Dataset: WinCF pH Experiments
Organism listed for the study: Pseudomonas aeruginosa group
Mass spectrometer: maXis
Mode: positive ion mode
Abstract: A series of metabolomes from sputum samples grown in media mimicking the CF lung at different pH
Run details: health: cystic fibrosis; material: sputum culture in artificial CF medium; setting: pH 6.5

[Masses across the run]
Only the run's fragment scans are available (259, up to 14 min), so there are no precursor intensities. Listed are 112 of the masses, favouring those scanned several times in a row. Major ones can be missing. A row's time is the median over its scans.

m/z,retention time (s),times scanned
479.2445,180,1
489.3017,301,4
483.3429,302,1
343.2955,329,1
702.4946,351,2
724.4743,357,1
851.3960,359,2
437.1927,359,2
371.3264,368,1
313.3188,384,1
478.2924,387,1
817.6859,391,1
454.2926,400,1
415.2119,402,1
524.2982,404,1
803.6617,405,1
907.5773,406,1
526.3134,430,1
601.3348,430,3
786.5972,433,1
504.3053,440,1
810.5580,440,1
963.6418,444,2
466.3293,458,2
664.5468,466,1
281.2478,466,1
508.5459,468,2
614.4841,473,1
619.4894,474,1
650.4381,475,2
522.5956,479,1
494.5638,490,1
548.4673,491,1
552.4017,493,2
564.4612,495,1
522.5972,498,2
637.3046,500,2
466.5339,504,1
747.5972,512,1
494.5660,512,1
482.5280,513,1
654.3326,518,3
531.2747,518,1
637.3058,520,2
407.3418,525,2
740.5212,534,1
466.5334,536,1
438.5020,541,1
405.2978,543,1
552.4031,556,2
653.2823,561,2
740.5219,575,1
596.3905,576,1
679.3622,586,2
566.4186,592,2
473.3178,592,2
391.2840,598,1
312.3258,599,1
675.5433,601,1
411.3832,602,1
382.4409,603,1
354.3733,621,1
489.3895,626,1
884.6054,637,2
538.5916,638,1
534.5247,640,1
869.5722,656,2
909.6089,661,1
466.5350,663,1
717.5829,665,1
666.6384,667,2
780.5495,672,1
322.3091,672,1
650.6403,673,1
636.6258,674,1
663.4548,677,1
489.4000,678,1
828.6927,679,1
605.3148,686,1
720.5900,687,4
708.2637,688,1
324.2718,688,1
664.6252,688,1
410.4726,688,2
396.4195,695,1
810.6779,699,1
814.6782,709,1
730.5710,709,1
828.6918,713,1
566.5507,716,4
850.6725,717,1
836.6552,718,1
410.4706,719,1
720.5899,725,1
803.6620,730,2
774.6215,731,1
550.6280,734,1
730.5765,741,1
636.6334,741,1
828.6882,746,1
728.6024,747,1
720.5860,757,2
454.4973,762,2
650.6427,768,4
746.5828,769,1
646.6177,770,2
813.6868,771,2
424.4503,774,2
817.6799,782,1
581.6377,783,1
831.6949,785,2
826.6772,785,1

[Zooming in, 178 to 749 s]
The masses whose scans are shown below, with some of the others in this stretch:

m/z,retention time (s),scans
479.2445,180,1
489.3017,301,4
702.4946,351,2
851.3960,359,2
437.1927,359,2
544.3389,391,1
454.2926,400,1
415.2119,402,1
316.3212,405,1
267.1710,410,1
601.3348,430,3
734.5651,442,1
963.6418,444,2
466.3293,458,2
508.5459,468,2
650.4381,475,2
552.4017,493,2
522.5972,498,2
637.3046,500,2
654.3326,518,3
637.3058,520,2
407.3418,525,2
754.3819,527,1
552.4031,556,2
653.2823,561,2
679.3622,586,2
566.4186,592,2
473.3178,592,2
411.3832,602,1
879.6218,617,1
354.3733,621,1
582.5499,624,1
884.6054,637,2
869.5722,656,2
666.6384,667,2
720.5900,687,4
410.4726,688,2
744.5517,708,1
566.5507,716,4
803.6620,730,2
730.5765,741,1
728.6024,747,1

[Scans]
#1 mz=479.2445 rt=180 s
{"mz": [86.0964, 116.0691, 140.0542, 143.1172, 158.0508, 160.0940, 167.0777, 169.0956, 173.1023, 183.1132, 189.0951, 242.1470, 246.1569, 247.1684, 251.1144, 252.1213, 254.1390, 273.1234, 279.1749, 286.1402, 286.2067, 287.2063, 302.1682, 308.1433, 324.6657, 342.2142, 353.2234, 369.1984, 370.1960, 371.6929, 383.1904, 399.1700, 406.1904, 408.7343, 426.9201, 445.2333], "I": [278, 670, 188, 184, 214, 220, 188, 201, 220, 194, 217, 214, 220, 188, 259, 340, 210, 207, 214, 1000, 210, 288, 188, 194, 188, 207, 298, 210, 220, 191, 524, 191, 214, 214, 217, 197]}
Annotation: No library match. No confident formula. Small ions: 173.1023 C6H13N4O2+, 86.0964 C5H12N+. Commonly read as 86.0964 (leucine or isoleucine immonium), though other structures fit.

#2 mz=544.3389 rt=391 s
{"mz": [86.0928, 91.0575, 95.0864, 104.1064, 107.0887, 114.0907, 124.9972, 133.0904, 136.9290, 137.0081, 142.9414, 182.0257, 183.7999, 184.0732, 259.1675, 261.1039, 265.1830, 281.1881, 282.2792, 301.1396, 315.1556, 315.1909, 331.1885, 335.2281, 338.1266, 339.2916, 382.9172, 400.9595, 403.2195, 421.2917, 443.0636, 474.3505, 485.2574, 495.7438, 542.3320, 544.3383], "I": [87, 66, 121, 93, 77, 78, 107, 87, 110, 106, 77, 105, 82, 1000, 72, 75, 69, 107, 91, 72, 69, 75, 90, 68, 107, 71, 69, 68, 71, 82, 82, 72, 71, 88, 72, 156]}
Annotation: Assigned ions: 331.1885 C13H32O7P+, 282.2792 C18H36NO+, 104.1064 C5H14NO+, 95.0864 C7H11+. Lipid: LPC 20:4 (C28H50NO7P, [M+H]+). Double-bond position and branching are not determined.

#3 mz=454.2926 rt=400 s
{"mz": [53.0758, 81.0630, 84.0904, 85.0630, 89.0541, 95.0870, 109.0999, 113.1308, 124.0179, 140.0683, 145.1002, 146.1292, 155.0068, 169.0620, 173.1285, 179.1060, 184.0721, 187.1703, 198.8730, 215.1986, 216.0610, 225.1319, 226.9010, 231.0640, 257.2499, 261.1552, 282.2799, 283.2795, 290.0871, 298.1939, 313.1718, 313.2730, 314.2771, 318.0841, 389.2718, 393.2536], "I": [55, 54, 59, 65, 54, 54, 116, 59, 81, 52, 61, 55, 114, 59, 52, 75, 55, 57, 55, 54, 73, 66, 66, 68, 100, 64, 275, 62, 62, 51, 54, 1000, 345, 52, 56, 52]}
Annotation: Composition C21H45NO7P+; not identified further. Confidence 0.98. Likely class: Glycerophospholipids.

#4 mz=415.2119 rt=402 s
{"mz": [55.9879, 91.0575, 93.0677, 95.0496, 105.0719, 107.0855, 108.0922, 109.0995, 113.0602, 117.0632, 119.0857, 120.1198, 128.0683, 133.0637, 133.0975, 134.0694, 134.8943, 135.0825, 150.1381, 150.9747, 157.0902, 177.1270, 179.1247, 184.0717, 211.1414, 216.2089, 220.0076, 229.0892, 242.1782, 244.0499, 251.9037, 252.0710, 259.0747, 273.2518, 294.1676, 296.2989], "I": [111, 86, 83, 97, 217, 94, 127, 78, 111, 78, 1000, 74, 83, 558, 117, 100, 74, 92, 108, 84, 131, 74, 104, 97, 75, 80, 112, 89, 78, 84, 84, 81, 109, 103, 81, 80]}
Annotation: Composition C24H31O6+; not identified further. Confidence 0.94.

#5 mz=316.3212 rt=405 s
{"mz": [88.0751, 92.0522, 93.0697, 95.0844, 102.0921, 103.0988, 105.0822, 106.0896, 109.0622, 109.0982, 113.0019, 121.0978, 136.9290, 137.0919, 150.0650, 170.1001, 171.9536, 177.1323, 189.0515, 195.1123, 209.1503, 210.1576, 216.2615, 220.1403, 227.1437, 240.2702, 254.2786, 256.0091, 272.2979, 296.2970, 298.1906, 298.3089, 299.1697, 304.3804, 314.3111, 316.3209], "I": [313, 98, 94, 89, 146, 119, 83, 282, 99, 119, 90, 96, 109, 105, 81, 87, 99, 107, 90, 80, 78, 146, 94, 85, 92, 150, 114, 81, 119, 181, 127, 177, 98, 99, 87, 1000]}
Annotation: Composition C19H42NO2+; not identified further.

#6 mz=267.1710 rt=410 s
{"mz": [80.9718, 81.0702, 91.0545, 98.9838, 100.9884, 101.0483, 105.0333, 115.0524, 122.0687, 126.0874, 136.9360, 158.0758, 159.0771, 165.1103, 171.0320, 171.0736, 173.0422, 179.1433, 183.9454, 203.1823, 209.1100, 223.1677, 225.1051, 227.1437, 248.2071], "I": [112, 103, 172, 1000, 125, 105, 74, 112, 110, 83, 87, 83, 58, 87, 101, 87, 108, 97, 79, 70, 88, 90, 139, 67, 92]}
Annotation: Ion formula probably C12H28O4P+. Confidence 0.54. Likely class: Organic phosphoric acids and derivatives.

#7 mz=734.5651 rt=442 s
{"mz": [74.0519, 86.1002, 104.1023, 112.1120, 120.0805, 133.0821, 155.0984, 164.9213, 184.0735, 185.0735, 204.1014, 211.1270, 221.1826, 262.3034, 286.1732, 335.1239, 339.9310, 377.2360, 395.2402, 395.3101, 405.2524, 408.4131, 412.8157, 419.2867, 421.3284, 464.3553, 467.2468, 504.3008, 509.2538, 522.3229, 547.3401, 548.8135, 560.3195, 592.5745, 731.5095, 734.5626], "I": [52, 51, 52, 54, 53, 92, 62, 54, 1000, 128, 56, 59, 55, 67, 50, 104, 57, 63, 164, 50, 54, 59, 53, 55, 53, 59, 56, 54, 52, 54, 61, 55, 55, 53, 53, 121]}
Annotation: phosphatidylcholine; PC 32:0; C40H80NO8P; [M+H]+.

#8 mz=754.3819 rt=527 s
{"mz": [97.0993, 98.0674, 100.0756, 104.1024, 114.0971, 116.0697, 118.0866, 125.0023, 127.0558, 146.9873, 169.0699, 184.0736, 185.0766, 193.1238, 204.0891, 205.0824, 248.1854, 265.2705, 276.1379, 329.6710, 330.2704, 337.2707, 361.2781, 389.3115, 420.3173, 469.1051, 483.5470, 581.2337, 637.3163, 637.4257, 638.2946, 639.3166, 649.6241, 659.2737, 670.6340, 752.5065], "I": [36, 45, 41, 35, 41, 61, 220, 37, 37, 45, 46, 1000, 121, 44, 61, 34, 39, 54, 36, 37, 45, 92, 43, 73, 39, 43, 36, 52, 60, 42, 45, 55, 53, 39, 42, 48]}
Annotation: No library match. No confident formula. Small ions: 118.0866 C5H12NO2+, 116.0697 C5H10NO2+.

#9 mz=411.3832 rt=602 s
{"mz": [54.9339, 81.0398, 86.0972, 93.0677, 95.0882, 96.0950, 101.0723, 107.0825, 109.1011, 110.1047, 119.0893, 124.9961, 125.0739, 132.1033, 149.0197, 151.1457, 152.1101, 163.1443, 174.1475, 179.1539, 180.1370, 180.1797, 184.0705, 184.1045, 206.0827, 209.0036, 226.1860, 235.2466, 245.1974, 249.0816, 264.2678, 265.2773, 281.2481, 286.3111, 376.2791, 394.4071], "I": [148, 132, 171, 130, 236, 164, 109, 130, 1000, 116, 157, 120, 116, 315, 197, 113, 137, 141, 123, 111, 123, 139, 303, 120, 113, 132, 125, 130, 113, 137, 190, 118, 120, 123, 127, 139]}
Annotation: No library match. No confident formula. Small ions: 109.1011 C8H13+, 86.0972 C5H12N+.

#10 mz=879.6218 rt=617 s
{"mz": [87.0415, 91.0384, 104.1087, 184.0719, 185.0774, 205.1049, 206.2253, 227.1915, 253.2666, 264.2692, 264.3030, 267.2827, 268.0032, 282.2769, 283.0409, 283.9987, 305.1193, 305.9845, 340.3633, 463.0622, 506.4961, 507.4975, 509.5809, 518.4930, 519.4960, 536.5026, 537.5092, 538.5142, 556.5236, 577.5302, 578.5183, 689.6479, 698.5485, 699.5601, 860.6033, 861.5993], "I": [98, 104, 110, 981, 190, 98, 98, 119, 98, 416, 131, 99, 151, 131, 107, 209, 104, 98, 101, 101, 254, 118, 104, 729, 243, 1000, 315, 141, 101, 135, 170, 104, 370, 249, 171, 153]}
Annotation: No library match. No confident formula. Precursor loses C6H12O6 to 699.5601. Small ions: 91.0384 C3H7O3+.

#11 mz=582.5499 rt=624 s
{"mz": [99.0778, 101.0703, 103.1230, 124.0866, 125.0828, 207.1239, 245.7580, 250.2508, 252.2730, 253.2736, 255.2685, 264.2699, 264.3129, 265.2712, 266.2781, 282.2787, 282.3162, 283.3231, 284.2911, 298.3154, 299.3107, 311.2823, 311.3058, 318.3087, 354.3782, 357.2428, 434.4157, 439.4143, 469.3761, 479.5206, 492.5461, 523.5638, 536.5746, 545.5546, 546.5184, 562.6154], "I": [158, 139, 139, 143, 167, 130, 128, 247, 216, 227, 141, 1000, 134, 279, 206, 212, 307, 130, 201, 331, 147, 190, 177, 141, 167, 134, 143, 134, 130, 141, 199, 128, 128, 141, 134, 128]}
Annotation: Ion formula probably C36H72NO4+. This scan alone may not settle the call. Some main peaks are unassigned, so the spectrum may be mixed.

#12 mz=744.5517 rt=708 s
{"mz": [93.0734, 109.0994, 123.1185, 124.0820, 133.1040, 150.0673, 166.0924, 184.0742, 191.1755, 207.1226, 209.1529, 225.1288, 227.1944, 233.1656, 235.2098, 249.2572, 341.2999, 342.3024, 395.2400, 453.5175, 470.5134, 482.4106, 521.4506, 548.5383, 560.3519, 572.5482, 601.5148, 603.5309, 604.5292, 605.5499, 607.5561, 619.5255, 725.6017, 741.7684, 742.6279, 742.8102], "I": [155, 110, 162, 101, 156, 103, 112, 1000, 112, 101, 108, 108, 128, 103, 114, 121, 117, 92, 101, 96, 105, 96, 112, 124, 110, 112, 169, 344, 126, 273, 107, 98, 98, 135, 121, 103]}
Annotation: Ion formula probably C41H79NO8P+. Confidence 0.74.

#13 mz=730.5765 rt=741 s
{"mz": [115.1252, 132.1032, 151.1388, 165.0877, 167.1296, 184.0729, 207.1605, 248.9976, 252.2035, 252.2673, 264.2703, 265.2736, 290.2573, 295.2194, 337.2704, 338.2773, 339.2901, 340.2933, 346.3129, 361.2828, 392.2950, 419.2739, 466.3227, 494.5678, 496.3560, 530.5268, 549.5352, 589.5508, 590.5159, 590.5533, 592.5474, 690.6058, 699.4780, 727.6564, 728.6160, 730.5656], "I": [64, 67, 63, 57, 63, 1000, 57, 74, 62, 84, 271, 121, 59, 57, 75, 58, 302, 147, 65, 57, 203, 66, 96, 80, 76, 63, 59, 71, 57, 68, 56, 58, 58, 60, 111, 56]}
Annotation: Composition C41H81NO7P+; not identified further. Confidence 0.92. Likely class: Glycerophospholipids. This scan alone may not settle the call.

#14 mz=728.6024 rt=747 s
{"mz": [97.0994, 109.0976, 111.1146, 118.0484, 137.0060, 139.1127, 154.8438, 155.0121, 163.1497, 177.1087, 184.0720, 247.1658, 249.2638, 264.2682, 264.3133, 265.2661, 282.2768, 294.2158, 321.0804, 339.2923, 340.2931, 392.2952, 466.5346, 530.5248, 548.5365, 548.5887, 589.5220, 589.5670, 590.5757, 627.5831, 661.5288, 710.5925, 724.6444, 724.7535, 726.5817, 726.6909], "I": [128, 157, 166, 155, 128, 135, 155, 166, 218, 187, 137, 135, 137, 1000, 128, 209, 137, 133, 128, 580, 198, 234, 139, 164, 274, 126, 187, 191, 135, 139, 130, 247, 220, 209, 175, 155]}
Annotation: Fragment formulas: 548.5365 C36H70NO2+, 264.2682 C18H34N+. HexCer 18:1;O2/18:0, C42H81NO8, [M+H]+; hexosylceramide by its class-specific fragments.

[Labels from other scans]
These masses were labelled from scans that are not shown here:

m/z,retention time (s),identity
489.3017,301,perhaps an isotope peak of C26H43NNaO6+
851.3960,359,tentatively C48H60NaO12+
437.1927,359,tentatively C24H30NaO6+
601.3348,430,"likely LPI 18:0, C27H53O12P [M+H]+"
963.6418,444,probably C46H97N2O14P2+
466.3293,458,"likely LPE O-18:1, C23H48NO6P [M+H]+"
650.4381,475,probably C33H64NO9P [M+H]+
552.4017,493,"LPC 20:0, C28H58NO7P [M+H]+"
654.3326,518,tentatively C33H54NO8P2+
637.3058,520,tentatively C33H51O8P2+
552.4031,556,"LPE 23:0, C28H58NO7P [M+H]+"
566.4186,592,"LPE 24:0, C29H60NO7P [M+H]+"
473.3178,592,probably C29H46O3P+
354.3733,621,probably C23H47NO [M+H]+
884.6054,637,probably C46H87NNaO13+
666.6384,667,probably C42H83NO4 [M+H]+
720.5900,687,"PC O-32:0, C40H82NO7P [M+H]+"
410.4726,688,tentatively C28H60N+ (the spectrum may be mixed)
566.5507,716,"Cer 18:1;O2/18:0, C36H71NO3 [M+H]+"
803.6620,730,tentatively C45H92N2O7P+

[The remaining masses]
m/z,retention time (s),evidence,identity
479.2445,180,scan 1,unknown
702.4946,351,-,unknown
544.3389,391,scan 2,"LPC 20:4, C28H50NO7P [M+H]+"
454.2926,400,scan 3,C21H45NO7P+
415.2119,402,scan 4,C24H31O6+
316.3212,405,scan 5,probably C19H42NO2+
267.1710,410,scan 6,tentatively C12H28O4P+
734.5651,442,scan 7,"PC 32:0, C40H80NO8P [M+H]+"
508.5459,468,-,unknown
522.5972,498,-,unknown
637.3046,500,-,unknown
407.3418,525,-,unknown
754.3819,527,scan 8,unknown
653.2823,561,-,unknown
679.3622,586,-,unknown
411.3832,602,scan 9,unknown
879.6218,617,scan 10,unknown
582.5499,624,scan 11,tentatively C36H72NO4+ (the spectrum may be mixed)
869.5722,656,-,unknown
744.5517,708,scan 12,tentatively C41H79NO8P+
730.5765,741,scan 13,probably C41H81NO7P+
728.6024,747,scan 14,"HexCer 18:1;O2/18:0, C42H81NO8 [M+H]+"